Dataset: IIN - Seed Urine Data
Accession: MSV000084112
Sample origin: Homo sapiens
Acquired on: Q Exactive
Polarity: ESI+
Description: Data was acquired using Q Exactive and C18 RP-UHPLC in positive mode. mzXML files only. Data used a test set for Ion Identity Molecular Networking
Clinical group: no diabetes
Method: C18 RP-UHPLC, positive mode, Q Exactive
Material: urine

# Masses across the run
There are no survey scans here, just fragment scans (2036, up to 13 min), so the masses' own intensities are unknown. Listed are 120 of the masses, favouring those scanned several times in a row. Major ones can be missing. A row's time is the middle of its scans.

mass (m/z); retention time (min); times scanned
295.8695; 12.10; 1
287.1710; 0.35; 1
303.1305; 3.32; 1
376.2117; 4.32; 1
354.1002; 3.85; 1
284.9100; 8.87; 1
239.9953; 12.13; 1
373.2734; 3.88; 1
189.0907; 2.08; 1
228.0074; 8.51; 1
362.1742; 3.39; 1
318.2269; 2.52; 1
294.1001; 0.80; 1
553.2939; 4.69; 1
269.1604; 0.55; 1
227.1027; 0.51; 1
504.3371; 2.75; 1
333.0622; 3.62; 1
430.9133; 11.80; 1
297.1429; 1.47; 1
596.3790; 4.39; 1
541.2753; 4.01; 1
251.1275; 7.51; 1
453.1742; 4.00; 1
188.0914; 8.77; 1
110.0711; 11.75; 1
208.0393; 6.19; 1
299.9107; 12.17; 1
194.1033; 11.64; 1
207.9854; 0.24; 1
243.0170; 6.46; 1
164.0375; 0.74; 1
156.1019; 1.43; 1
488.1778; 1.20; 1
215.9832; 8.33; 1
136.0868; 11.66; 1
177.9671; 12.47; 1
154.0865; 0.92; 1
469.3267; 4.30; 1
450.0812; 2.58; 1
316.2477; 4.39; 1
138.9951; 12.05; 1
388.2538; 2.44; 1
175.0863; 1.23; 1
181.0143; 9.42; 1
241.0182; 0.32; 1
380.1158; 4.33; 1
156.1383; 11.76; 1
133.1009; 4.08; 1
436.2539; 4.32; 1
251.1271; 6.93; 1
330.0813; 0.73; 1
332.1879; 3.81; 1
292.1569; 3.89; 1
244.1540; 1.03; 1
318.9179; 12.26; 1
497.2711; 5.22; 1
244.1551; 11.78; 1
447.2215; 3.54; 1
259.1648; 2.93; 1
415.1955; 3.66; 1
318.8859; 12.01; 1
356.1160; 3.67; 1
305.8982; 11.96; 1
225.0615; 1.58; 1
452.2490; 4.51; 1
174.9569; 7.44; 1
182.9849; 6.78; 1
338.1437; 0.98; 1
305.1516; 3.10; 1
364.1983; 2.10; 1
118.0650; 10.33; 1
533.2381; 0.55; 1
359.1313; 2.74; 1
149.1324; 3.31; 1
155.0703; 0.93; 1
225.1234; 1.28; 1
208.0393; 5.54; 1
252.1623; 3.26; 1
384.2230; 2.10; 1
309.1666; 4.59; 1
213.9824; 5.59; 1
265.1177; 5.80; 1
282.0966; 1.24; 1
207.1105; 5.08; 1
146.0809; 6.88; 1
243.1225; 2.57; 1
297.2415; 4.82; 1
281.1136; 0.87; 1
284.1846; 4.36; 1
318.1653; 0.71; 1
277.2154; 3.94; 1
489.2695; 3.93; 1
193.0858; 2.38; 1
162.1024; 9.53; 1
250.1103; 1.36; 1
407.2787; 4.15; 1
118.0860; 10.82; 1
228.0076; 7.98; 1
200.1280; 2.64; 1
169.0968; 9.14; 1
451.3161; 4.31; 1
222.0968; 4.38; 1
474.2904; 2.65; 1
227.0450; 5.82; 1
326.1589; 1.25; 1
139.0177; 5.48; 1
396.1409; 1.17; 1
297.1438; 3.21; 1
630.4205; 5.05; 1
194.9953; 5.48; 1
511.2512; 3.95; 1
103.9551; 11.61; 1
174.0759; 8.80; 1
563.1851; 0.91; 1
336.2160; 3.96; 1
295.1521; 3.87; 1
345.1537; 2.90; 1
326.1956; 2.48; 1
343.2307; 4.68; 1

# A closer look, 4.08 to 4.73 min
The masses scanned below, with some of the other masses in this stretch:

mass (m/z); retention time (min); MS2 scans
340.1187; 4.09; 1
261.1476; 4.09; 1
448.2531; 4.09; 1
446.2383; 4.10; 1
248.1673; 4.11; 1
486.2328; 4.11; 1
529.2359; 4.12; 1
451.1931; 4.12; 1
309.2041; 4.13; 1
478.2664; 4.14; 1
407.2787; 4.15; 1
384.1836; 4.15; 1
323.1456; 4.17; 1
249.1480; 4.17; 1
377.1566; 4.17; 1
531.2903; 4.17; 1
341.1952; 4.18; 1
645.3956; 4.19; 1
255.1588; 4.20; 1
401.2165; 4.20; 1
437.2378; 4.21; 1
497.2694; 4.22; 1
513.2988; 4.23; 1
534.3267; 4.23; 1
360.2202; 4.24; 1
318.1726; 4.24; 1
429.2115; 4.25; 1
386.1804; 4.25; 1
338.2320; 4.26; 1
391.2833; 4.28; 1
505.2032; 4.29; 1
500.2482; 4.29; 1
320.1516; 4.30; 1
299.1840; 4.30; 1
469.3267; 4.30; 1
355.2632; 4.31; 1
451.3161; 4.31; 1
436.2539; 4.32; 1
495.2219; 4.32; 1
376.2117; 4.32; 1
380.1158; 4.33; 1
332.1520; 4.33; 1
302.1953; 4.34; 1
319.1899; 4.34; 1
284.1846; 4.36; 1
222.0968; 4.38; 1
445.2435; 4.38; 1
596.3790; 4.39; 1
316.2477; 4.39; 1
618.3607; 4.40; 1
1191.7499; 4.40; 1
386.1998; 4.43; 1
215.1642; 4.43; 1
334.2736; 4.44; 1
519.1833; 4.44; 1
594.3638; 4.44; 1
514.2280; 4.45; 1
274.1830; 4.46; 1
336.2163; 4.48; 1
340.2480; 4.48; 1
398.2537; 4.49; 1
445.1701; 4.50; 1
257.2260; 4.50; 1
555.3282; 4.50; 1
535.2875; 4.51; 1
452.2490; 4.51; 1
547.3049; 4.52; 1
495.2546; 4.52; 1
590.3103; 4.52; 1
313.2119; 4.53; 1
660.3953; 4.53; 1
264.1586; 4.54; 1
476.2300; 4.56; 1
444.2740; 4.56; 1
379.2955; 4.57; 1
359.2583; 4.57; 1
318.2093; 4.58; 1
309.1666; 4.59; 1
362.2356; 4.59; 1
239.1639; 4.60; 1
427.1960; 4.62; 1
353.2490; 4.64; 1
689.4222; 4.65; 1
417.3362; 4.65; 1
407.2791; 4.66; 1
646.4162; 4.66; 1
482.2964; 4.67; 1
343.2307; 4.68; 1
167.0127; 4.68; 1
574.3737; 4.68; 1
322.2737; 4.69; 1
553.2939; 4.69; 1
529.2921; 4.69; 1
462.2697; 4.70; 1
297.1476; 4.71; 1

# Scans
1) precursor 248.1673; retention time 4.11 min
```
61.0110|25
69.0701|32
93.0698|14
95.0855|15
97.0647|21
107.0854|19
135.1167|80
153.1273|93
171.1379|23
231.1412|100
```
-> The ion is C12H26NO2S+. Estimated probability 0.98.
Peak formulas, by exact mass: m/z 231.1412 C12H23O2S+ (loss of NH3); m/z 171.1379 C10H19O2+ (loss of C2H7NS); m/z 153.1273 C10H17O+; m/z 135.1167 C10H15+; m/z 107.0854 C8H11+; m/z 97.0647 C6H9O+; m/z 95.0855 C7H11+; m/z 93.0698 C7H9+; m/z 69.0701 C5H9+; m/z 61.0110 C2H5S+

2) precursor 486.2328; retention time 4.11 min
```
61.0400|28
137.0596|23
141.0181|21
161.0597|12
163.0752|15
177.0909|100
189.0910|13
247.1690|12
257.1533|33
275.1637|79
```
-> Likely formula C23H32O10 ([M+NH4]+, ion C23H36NO10+). Estimated probability 0.97.
Peak formulas, by exact mass: m/z 275.1637 C17H23O3+; m/z 257.1533 C17H21O2+; m/z 247.1690 C16H23O2+; m/z 189.0910 C12H13O2+; m/z 177.0909 C11H13O2+; m/z 163.0752 C10H11O2+; m/z 161.0597 C10H9O2+; m/z 141.0181 C6H5O4+; m/z 137.0596 C8H9O2+

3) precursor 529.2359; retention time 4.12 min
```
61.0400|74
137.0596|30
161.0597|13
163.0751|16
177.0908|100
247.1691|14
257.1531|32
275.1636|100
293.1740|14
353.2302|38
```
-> Tentative formulas, best first: C28H37N2O6S+ 0.33. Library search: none.

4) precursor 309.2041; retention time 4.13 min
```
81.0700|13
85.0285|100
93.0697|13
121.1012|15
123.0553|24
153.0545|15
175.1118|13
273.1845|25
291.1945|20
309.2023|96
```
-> Losses from the precursor: H2O to 291.1945. Low-mass fragments fit 153.0545 C8H9O3+, 121.1012 C9H13+, 93.0697 C7H9+, 85.0285 C4H5O2+, 81.0700 C6H9+. No confident formula. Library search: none.

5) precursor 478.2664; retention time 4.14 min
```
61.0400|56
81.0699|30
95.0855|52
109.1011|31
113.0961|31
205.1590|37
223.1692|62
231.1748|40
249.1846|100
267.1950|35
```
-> Low-mass fragments fit 113.0961 C7H13O+, 109.1011 C8H13+, 95.0855 C7H11+, 81.0699 C6H9+. No confident formula. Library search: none.

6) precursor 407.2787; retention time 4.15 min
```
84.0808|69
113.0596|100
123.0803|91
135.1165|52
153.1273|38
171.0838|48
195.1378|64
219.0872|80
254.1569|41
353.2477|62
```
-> Losses from the precursor: 3 H2O to 353.2477. Low-mass fragments fit 153.1273 C10H17O+, 135.1165 C10H15+, 123.0803 C8H11O+, 113.0596 C6H9O2+, 84.0808 C5H10N+. No confident formula. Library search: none.

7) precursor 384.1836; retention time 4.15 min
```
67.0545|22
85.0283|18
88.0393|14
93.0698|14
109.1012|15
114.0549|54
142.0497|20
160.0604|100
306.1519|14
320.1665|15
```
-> Tentative composition C19H30NO5S+. Another ion of the same compound would help confirm this. Estimated probability 0.64.
Peak formulas, by exact mass: m/z 320.1665 C18H26NO2S+ (loss of CH2O2 + H2O); m/z 306.1519 C17H24NO2S+ (loss of C2H6O3); m/z 160.0604 C6H10NO4+; m/z 142.0497 C6H8NO3+; m/z 114.0549 C5H8NO2+; m/z 109.1012 C8H13+; m/z 93.0698 C7H9+; m/z 88.0393 C3H6NO2+; m/z 85.0283 C4H5O2+; m/z 67.0545 C5H7+

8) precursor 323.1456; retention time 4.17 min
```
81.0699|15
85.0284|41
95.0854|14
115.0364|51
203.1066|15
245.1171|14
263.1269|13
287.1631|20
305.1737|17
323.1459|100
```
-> Tentative composition C15H24NaO6+. Estimated probability 0.63.
Peak formulas, by exact mass: m/z 323.1459 C15H24NaO6+ precursor; m/z 263.1269 C15H19O4+; m/z 245.1171 C15H17O3+; m/z 203.1066 C13H15O2+; m/z 115.0364 C3H8NaO3+; m/z 95.0854 C7H11+; m/z 85.0284 C4H5O2+; m/z 81.0699 C6H9+

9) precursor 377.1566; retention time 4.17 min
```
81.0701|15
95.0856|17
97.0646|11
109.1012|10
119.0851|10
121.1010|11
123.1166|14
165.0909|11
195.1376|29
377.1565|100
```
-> Tentative composition C18H26NaO7+. Estimated probability 0.83.
Peak formulas, by exact mass: m/z 377.1565 C18H26NaO7+ precursor; m/z 195.1376 C12H19O2+; m/z 165.0909 C10H13O2+; m/z 123.1166 C9H15+; m/z 121.1010 C9H13+; m/z 119.0851 C9H11+; m/z 109.1012 C8H13+; m/z 97.0646 C6H9O+; m/z 95.0856 C7H11+; m/z 81.0701 C6H9+

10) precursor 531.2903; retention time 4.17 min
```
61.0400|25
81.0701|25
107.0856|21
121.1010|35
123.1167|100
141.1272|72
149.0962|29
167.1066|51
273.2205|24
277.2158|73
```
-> Tentative formulas, best first: C25H43N2O10+ 0.73. Under C25H43N2O10+: peaks explained: 277.2158 C18H29O2+, 273.2205 C19H29O+, 167.1066 C10H15O2+, 149.0962 C10H13O+, 141.1272 C9H17O+, 123.1167 C9H15+, 121.1010 C9H13+, 107.0856 C8H11+, 81.0701 C6H9+. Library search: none.

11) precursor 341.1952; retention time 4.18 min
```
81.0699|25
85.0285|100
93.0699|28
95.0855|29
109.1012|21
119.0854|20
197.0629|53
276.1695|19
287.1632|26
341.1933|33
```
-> The ion is C18H29O6+. Estimated probability 0.98.
Peak formulas, by exact mass: m/z 341.1933 C18H29O6+ precursor; m/z 287.1632 C18H23O3+ (loss of 3 H2O); m/z 119.0854 C9H11+; m/z 109.1012 C8H13+; m/z 95.0855 C7H11+; m/z 93.0699 C7H9+; m/z 85.0285 C4H5O2+; m/z 81.0699 C6H9+

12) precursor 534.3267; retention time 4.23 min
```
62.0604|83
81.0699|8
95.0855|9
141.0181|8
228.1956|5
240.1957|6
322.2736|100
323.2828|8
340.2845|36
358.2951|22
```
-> The ion is C26H48NO10+. Estimated probability 1.00.
Peak formulas, by exact mass: m/z 358.2951 C20H40NO4+; m/z 340.2845 C20H38NO3+; m/z 322.2736 C20H36NO2+; m/z 240.1957 C14H26NO2+; m/z 228.1956 C13H26NO2+; m/z 141.0181 C6H5O4+; m/z 95.0855 C7H11+; m/z 81.0699 C6H9+; m/z 62.0604 C2H8NO+

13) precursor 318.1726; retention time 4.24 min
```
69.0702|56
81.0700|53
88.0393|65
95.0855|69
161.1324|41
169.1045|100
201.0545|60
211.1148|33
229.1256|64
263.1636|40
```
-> Likely formula C15H27NO4S ([M+H]+, ion C15H28NO4S+). Estimated probability 0.75. Class: Carboxylic acids and derivatives.
Candidates for C15H27NO4S [M+H]+, with the chance of each: CCCCCCC=CCC(CC(=O)O)SCC(N)C(=O)O (in silico): 0.05; CCCCCCCC1CC(SCC(N)C(=O)O)CC(=O)O1 (in silico): 0.05; other: 0.90
Peak formulas, by exact mass: m/z 229.1256 C12H21O2S+ (loss of C3H7NO2); m/z 211.1148 C12H19OS+; m/z 169.1045 C10H17S+; m/z 161.1324 C12H17+; m/z 95.0855 C7H11+; m/z 88.0393 C3H6NO2+; m/z 81.0700 C6H9+; m/z 69.0702 C5H9+

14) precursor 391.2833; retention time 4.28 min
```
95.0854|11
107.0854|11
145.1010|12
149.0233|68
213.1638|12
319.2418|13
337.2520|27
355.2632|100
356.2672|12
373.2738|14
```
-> The ion is C24H39O4+. Estimated probability 1.00. Class: Steroids and steroid derivatives.
Peak formulas, by exact mass: m/z 373.2738 C24H37O3+ (loss of H2O); m/z 355.2632 C24H35O2+ (loss of 2 H2O); m/z 337.2520 C24H33O+ (loss of 3 H2O); m/z 319.2418 C24H31+; m/z 213.1638 C16H21+; m/z 149.0233 C8H5O3+; m/z 145.1010 C11H13+; m/z 107.0854 C8H11+; m/z 95.0854 C7H11+

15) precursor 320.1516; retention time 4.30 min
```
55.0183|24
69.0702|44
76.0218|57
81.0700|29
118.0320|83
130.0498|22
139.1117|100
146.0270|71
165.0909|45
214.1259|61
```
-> Likely formula C14H25NO5S ([M+H]+, ion C14H26NO5S+). Estimated probability 0.93. Class: Carboxylic acids and derivatives.
Candidates for C14H25NO5S [M+H]+, with the chance of each: CCCCCC1OC(O)CC1SCC(NC(C)=O)C(=O)O: 0.15; CCCCCC(O)C(CC=O)SCC(NC(C)=O)C(=O)O: 0.04; CCCCCCC(CC(=O)O)SCC(NC(C)=O)C(=O)O (in silico): 0.04; other: 0.77
Peak formulas, by exact mass: m/z 214.1259 C11H20NOS+; m/z 165.0909 C10H13O2+; m/z 146.0270 C5H8NO2S+; m/z 139.1117 C9H15O+; m/z 130.0498 C5H8NO3+; m/z 118.0320 C4H8NOS+; m/z 81.0700 C6H9+; m/z 76.0218 C2H6NS+; m/z 69.0702 C5H9+; m/z 55.0183 C3H3O+

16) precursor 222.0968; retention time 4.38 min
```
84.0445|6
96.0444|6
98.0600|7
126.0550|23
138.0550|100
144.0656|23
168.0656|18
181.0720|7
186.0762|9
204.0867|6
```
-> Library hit: N-acetylglucosamine; C8H15NO6; [M+H]+; CC(=O)NC1C(O)OC(CO)C(O)C1O. The isomer N-Acetyl-D-Mannosamine (CC(O)=NC(C=O)C(O)C(O)C(O)CO) fits about as well. Class: Organic oxygen compounds > Organooxygen compounds.
Peak formulas, by exact mass: m/z 204.0867 C8H14NO5+ (loss of H2O); m/z 186.0762 C8H12NO4+ (loss of 2 H2O); m/z 168.0656 C8H10NO3+ (loss of 3 H2O); m/z 144.0656 C6H10NO3+ (loss of C2H6O3); m/z 138.0550 C7H8NO2+; m/z 126.0550 C6H8NO2+; m/z 98.0600 C5H8NO+; m/z 96.0444 C5H6NO+; m/z 84.0445 C4H6NO+

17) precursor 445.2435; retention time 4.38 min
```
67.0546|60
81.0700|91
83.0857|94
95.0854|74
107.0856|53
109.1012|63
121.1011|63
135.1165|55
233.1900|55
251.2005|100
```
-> The ion is C22H37O9+. Estimated probability 0.96.
Peak formulas, by exact mass: m/z 251.2005 C16H27O2+; m/z 233.1900 C16H25O+; m/z 135.1165 C10H15+; m/z 121.1011 C9H13+; m/z 109.1012 C8H13+; m/z 107.0856 C8H11+; m/z 95.0854 C7H11+; m/z 83.0857 C6H11+; m/z 81.0700 C6H9+; m/z 67.0546 C5H7+

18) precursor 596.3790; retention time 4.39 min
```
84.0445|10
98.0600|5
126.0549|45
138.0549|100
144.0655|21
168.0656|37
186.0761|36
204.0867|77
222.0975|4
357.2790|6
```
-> Tentatively CC(=O)NC1C(OC2CC3C4CCC(C(C)CCC(=O)O)C4(C)CCC3C3(C)CCC(O)CC23)OC(CO)C(O)C1O or a related isomer (C32H53NO9, [M+H]+). Estimated probability 0.52. Class: Steroids and steroid derivatives.
Candidates for C32H53NO9 [M+H]+, with the chance of each: CC(=O)NC1C(OC2CC3C4CCC(C(C)CCC(=O)O)C4(C)CCC3C3(C)CCC(O)CC23)OC(CO)C(O)C1O: 0.11; CC(=O)NC1C(OC2CCC3(C)C(C2)CC(O)C2C3CCC3(C)C(C(C)CCC(=O)O)CCC23)OC(CO)C(O)C1O: 0.08; CC(=O)NC1C(OC2CC3CC(O)CCC3(C)C3CCC4(C)C(C(C)CCC(=O)O)CCC4C23)OC(CO)C(O)C1O: 0.05; CC(=O)NC1C(OC2CCC3(C)C(CCC4C3CC(O)C3(C)C(C(C)CCC(=O)O)CCC43)C2)OC(CO)C(O)C1O: 0.05; CC(=O)NC1C(OC2CCC3(C)C(C2)C(O)CC2C4CCC(C(C)CCC(=O)O)C4(C)CCC23)OC(CO)C(O)C1O: 0.04; other: 0.67
Peak formulas, by exact mass: m/z 357.2790 C24H37O2+; m/z 204.0867 C8H14NO5+; m/z 186.0761 C8H12NO4+; m/z 168.0656 C8H10NO3+; m/z 144.0655 C6H10NO3+; m/z 138.0549 C7H8NO2+; m/z 126.0549 C6H8NO2+; m/z 98.0600 C5H8NO+; m/z 84.0445 C4H6NO+

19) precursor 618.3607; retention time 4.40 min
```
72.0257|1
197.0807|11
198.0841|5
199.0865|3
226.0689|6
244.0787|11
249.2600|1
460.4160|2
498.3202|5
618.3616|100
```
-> Comes out with scan 18, and together they fit one molecule, C32H53NO9, as [M+H]+ there and [M+Na]+ here. That would make the ion C32H53NNaO9+.
Candidates for C32H53NO9 [M+Na]+, with the chance of each: CC(=O)NC1C(OC2CCC3(C)C(CCC4C3CC(O)C3(C)C(C(C)CCC(=O)O)CCC43)C2)OC(CO)C(O)C1O: 0.12; CC(=O)NC1C(OC2CCC3(C)C(C2)CC(O)C2C3CCC3(C)C(C(C)CCC(=O)O)CCC23)OC(CO)C(O)C1O: 0.11; CC(=O)NC1C(OC2CC3C4CCC(C(C)CCC(=O)O)C4(C)CCC3C3(C)CCC(O)CC23)OC(CO)C(O)C1O: 0.08; CC(=O)NC1C(OC2CC3CC(O)CCC3(C)C3CCC4(C)C(C(C)CCC(=O)O)CCC4C23)OC(CO)C(O)C1O: 0.07; CC(=O)NC1C(OC2CCC3(C)C(C2)C(O)CC2C4CCC(C(C)CCC(=O)O)C4(C)CCC23)OC(CO)C(O)C1O: 0.05; other: 0.57
Peak formulas, by exact mass: m/z 618.3616 C32H53NNaO9+ precursor; m/z 244.0787 C8H15NNaO6+; m/z 226.0689 C8H13NNaO5+; m/z 197.0807 C10H13O4+

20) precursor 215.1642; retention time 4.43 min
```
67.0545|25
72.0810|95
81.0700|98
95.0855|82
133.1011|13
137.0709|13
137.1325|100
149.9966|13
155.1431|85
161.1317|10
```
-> Likely formula C12H22O3 ([M+H]+, ion C12H23O3+). Estimated probability 0.94.
Candidates for C12H22O3 [M+H]+, with the chance of each: CCCCCCC1CC(OC(C)=O)CO1: 0.10; other: 0.90
Peak formulas, by exact mass: m/z 161.1317 C12H17+ (loss of 3 H2O); m/z 155.1431 C10H19O+ (loss of C2H4O2); m/z 137.1325 C10H17+ (loss of C2H6O3); m/z 133.1011 C10H13+; m/z 95.0855 C7H11+; m/z 81.0700 C6H9+; m/z 67.0545 C5H7+

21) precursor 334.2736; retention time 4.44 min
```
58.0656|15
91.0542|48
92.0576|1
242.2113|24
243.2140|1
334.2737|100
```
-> Likely formula C21H36NO2 ([M]+, ion C21H36NO2+). Estimated probability 0.98. Class: Benzene and substituted derivatives.
Candidates for C21H36NO2 [M]+, with the chance of each: C[N+](C)(CCCCCCCCCCCC(=O)O)Cc1ccccc1 (in silico): 0.20; other: 0.80
Peak formulas, by exact mass: m/z 334.2737 C21H36NO2+ precursor; m/z 242.2113 C14H28NO2+ (loss of C7H8); m/z 91.0542 C7H7+; m/z 58.0656 C3H8N+

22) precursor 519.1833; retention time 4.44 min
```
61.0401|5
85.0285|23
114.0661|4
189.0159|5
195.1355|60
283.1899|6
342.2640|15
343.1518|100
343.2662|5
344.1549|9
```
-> Likely formula C24H32O11 ([M+Na]+, ion C24H32NaO11+). Estimated probability 0.90.
Peak formulas, by exact mass: m/z 343.1518 C18H24NaO5+; m/z 283.1899 C16H27O4+; m/z 195.1355 C10H20NaO2+; m/z 189.0159 C8H6NaO4+; m/z 85.0285 C4H5O2+

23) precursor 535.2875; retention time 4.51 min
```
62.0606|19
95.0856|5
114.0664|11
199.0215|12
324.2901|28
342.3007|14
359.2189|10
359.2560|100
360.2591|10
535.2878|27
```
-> Likely formula C27H44O9 ([M+Na]+, ion C27H44NaO9+). Estimated probability 0.94.
Peak formulas, by exact mass: m/z 535.2878 C27H44NaO9+ precursor; m/z 359.2560 C21H36NaO3+; m/z 359.2189 C20H32NaO4+; m/z 199.0215 C6H8NaO6+; m/z 95.0856 C7H11+

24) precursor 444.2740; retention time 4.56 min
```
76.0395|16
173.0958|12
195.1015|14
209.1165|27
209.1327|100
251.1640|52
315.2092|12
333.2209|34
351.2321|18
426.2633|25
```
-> The ion is C26H38NO5+. Estimated probability 0.93. Class: Steroids and steroid derivatives.
Peak formulas, by exact mass: m/z 426.2633 C26H36NO4+ (loss of H2O); m/z 351.2321 C24H31O2+ (loss of C2H7NO3); m/z 333.2209 C24H29O+; m/z 251.1640 C15H23O3+; m/z 209.1327 C16H17+; m/z 209.1165 C12H17O3+; m/z 195.1015 C11H15O3+; m/z 173.0958 C12H13O+; m/z 76.0395 C2H6NO2+

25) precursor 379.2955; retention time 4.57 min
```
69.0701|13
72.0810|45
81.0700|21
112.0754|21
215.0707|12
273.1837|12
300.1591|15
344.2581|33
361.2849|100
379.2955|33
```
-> Likely formula C22H38N2O3 ([M+H]+, ion C22H39N2O3+). Estimated probability 0.84.
Peak formulas, by exact mass: m/z 379.2955 C22H39N2O3+ precursor; m/z 361.2849 C22H37N2O2+ (loss of H2O); m/z 344.2581 C22H34NO2+ (loss of H2O + NH3); m/z 112.0754 C6H10NO+; m/z 81.0700 C6H9+; m/z 72.0810 C4H10N+; m/z 69.0701 C5H9+

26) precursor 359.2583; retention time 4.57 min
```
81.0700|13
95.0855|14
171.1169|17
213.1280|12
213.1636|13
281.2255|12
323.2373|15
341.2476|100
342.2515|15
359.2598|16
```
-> The ion is C23H35O3+. Estimated probability 1.00. Class: Steroids and steroid derivatives.
Peak formulas, by exact mass: m/z 359.2598 C23H35O3+ precursor; m/z 341.2476 C23H33O2+ (loss of H2O); m/z 323.2373 C23H31O+ (loss of 2 H2O); m/z 281.2255 C21H29+ (loss of C2H6O3); m/z 213.1636 C16H21+; m/z 213.1280 C15H17O+; m/z 171.1169 C13H15+; m/z 95.0855 C7H11+; m/z 81.0700 C6H9+

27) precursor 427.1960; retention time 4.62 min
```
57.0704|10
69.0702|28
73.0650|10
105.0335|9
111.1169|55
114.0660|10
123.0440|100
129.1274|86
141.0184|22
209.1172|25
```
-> Likely formula C21H30O9 ([M+H]+, ion C21H31O9+). Estimated probability 0.98.
Peak formulas, by exact mass: m/z 209.1172 C12H17O3+; m/z 141.0184 C6H5O4+; m/z 129.1274 C8H17O+; m/z 123.0440 C7H7O2+; m/z 111.1169 C8H15+; m/z 105.0335 C7H5O+; m/z 73.0650 C4H9O+; m/z 69.0702 C5H9+; m/z 57.0704 C4H9+

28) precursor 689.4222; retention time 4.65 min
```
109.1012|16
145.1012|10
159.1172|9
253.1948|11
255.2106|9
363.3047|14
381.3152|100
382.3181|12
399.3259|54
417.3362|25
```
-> Low-mass fragments fit 159.1172 C12H15+, 145.1012 C11H13+, 109.1012 C8H13+. Tentative formulas, best first: C37H62NaO10+ 0.11. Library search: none.

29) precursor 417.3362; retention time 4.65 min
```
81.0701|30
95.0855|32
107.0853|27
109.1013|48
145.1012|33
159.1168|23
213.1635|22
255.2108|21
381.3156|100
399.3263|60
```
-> The ion is C27H45O3+. Estimated probability 1.00. Class: Steroids and steroid derivatives.
Peak formulas, by exact mass: m/z 399.3263 C27H43O2+ (loss of H2O); m/z 381.3156 C27H41O+ (loss of 2 H2O); m/z 255.2108 C19H27+; m/z 213.1635 C16H21+; m/z 159.1168 C12H15+; m/z 145.1012 C11H13+; m/z 109.1013 C8H13+; m/z 107.0853 C8H11+; m/z 95.0855 C7H11+; m/z 81.0701 C6H9+

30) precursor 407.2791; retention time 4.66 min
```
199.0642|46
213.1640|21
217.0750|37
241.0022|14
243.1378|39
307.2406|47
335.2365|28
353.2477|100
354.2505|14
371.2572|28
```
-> Likely 3-alpha-7-beta-12-keto, CC(CCC(=O)O)C1CCC2C3C(O)CC4CC(O)CCC4(C)C3CC(=O)C12C (C24H38O5, [M+H]+). Estimated probability 0.72. Class: Steroids and steroid derivatives.
Candidates for C24H38O5 [M+H]+, with the chance of each: 3-alpha-7-beta-12-keto, CC(CCC(=O)O)C1CCC2C3C(O)CC4CC(O)CCC4(C)C3CC(=O)C12C: 0.72; other: 0.28
Peak formulas, by exact mass: m/z 371.2572 C24H35O3+ (loss of 2 H2O); m/z 353.2477 C24H33O2+ (loss of 3 H2O); m/z 335.2365 C24H31O+; m/z 213.1640 C16H21+

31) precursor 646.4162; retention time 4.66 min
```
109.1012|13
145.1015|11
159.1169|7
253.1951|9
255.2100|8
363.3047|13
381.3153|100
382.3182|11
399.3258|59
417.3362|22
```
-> Likely formula C33H56O11 ([M+NH4]+, ion C33H60NO11+).

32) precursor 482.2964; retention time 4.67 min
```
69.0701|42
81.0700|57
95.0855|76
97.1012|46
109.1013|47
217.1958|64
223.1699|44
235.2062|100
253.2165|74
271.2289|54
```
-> Tentative composition C22H44NO10+. Estimated probability 0.81. Class: Fatty Acyls.
Peak formulas, by exact mass: m/z 271.2289 C19H29N+•; m/z 253.2165 C16H29O2+; m/z 235.2062 C16H27O+; m/z 223.1699 C14H23O2+; m/z 217.1958 C16H25+; m/z 109.1013 C8H13+; m/z 97.1012 C7H13+; m/z 95.0855 C7H11+; m/z 81.0700 C6H9+; m/z 69.0701 C5H9+

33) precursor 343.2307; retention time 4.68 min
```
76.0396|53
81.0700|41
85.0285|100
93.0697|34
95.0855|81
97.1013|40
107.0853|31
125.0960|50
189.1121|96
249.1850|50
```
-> Low-mass fragments fit 125.0960 C8H13O+, 107.0853 C8H11+, 97.1013 C7H13+, 95.0855 C7H11+, 93.0697 C7H9+, 85.0285 C4H5O2+, 81.0700 C6H9+, 76.0396 C2H6NO2+. No confident formula. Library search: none.

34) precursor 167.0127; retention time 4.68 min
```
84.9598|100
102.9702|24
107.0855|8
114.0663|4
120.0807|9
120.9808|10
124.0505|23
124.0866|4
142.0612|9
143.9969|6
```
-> Likely inorganic or metal-containing ion. A better scan would help confirm this. Estimated probability 0.78.

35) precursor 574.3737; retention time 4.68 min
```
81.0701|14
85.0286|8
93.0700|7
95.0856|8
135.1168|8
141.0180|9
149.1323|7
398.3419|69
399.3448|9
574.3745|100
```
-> Tentative composition C33H52NO7+. Estimated probability 0.56.
Peak formulas, by exact mass: m/z 574.3745 C33H52NO7+ precursor; m/z 398.3419 C27H44NO+; m/z 149.1323 C11H17+; m/z 141.0180 C6H5O4+; m/z 135.1168 C10H15+; m/z 95.0856 C7H11+; m/z 93.0700 C7H9+; m/z 85.0286 C4H5O2+; m/z 81.0701 C6H9+

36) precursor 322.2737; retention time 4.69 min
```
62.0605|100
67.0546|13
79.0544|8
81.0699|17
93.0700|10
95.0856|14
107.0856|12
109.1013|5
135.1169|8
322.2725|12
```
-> A weak lead: NAE 18:3, C20H35NO2, [M+H]+. Estimated probability 0.97.
Peak formulas, by exact mass: m/z 322.2725 C20H36NO2+ precursor; m/z 135.1169 C10H15+; m/z 109.1013 C8H13+; m/z 107.0856 C8H11+; m/z 95.0856 C7H11+; m/z 93.0700 C7H9+; m/z 81.0699 C6H9+; m/z 79.0544 C6H7+; m/z 67.0546 C5H7+; m/z 62.0605 C2H8NO+

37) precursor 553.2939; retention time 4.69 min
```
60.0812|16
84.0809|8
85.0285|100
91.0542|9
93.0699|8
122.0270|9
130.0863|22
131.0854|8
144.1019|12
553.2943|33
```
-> Tentative composition C28H45N2O7S+. Another ion of the same compound would help confirm this. Estimated probability 0.65.
Peak formulas, by exact mass: m/z 553.2943 C28H45N2O7S+ precursor; m/z 144.1019 C7H14NO2+; m/z 131.0854 C10H11+; m/z 130.0863 C6H12NO2+; m/z 122.0270 C3H8NO2S+; m/z 93.0699 C7H9+; m/z 91.0542 C7H7+; m/z 85.0285 C4H5O2+; m/z 84.0809 C5H10N+; m/z 60.0812 C3H10N+

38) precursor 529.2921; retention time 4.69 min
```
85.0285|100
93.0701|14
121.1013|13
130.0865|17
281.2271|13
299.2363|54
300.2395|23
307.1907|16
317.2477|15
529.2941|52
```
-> Low-mass fragments fit 130.0865 C6H12NO2+, 121.1013 C9H13+, 93.0701 C7H9+, 85.0285 C4H5O2+. Tentative formulas, best first: C26H45N2O7S+ 0.10. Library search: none.

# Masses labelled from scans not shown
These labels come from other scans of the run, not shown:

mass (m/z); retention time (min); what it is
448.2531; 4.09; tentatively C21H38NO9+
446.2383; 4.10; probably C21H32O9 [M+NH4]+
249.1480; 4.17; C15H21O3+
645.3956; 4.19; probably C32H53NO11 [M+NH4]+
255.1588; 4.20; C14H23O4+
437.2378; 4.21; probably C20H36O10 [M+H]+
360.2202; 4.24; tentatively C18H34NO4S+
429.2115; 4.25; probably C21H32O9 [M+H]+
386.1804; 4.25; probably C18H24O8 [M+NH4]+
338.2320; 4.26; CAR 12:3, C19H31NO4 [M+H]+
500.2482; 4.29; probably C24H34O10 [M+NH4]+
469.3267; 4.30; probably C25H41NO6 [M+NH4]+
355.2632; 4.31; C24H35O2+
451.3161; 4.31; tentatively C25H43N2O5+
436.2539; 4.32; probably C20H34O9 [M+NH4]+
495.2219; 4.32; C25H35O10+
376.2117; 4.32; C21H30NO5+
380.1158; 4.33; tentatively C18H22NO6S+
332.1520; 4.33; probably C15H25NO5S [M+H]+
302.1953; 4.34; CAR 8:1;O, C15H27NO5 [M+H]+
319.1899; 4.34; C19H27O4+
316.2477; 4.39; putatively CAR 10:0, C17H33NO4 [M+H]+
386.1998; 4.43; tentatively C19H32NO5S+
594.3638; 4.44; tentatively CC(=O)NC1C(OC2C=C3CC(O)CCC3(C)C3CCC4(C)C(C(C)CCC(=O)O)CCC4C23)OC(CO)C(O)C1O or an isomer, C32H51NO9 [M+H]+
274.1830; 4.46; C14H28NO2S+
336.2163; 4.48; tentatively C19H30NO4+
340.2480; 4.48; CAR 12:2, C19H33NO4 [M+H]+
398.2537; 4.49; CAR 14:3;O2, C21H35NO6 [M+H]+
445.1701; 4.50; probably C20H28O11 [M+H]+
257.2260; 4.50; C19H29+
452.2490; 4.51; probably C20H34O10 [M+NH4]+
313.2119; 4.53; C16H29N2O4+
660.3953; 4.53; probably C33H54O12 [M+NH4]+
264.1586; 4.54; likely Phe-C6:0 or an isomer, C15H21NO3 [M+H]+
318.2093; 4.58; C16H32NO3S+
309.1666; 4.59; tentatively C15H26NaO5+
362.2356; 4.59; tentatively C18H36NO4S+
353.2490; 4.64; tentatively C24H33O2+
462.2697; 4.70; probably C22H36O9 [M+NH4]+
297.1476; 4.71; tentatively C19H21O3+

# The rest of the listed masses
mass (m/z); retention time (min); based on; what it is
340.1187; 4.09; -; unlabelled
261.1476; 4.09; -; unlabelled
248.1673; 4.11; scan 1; C12H26NO2S+
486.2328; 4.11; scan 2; probably C23H32O10 [M+NH4]+
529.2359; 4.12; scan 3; unlabelled
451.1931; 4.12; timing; probably [M+Na]+ of the molecule that gives 446.2383 (C21H32O9)
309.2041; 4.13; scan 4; unlabelled
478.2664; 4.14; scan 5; unlabelled
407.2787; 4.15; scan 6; unlabelled
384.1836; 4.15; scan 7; tentatively C19H30NO5S+
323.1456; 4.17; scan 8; tentatively C15H24NaO6+
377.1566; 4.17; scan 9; tentatively C18H26NaO7+
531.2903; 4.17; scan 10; unlabelled
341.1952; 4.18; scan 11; C18H29O6+
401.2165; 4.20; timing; probably [M+H-2H2O]+ of the molecule that gives 437.2378 (C20H36O10)
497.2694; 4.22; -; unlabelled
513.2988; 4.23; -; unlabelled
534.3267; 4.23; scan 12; C26H48NO10+
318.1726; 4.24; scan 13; probably C15H27NO4S [M+H]+
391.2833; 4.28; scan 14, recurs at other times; C24H39O4+ (perhaps background, or a peak's tail)
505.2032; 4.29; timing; probably [M+Na]+ of the molecule that gives 500.2482 (C24H34O10)
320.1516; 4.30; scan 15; probably C14H25NO5S [M+H]+
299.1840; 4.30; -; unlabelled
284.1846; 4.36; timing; probably [M+H-H2O]+ of the molecule that gives 302.1953 (CAR 8:1;O)
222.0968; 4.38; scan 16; putatively N-acetylglucosamine or an isomer, C8H15NO6 [M+H]+
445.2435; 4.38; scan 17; C22H37O9+
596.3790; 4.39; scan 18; tentatively CC(=O)NC1C(OC2CC3C4CCC(C(C)CCC(=O)O)C4(C)CCC3C3(C)CCC(O)CC23)OC(CO)C(O)C1O or an isomer, C32H53NO9 [M+H]+
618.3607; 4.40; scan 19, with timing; probably [M+Na]+ of the molecule that gives 596.3790 (C32H53NO9)
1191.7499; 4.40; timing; probably [2M+H]+ of the molecule that gives 596.3790 (C32H53NO9)
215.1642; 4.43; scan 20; probably C12H22O3 [M+H]+
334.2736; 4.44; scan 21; probably C21H36NO2 [M]+
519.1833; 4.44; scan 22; probably C24H32O11 [M+Na]+
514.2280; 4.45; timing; probably [M+NH4]+ of the molecule that gives 519.1833 (C24H32O11)
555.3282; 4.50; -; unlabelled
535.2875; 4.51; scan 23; probably C27H44O9 [M+Na]+
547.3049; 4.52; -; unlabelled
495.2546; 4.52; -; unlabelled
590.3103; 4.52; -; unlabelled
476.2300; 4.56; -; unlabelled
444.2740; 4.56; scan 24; C26H38NO5+
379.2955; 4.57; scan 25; probably C22H38N2O3 [M+H]+
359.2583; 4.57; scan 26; C23H35O3+
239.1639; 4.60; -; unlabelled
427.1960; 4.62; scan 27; probably C21H30O9 [M+H]+
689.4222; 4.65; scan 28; unlabelled
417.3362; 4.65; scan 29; C27H45O3+
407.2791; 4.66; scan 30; likely 3-alpha-7-beta-12-keto, C24H38O5 [M+H]+
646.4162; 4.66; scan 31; probably C33H56O11 [M+NH4]+
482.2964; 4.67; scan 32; tentatively C22H44NO10+
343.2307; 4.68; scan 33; unlabelled
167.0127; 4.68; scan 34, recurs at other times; probably an inorganic or metal-containing ion (perhaps background, or a peak's tail)
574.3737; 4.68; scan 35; tentatively C33H52NO7+
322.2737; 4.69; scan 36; tentatively NAE 18:3, C20H35NO2 [M+H]+
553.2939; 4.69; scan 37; tentatively C28H45N2O7S+
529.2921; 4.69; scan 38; unlabelled

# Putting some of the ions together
- At 4.10 min, 2 masses probably come from one molecule, C21H32O9: 446.2383 [M+NH4]+ and 451.1931 [M+Na]+.
- At 4.21 min, 2 masses probably come from one molecule, C20H36O10: 437.2378 [M+H]+ and 401.2165 [M+H-2H2O]+.
- At 4.29 min, 2 masses probably come from one molecule, C24H34O10: 500.2482 [M+NH4]+ and 505.2032 [M+Na]+.
- At 4.34 min, 2 masses probably come from one molecule, CAR 8:1;O (C15H27NO5): 302.1953 [M+H]+ and 284.1846 [M+H-H2O]+.
- At 4.39 min, 3 masses probably come from one molecule, tentatively CC(=O)NC1C(OC2CC3C4CCC(C(C)CCC(=O)O)C4(C)CCC3C3(C)CCC(O)CC23)OC(CO)C(O)C1O or an isomer (C32H53NO9): 596.3790 [M+H]+, 618.3607 [M+Na]+ and 1191.7499 [2M+H]+.
- At 4.44 min, 2 masses probably come from one molecule, C24H32O11: 519.1833 [M+Na]+ and 514.2280 [M+NH4]+.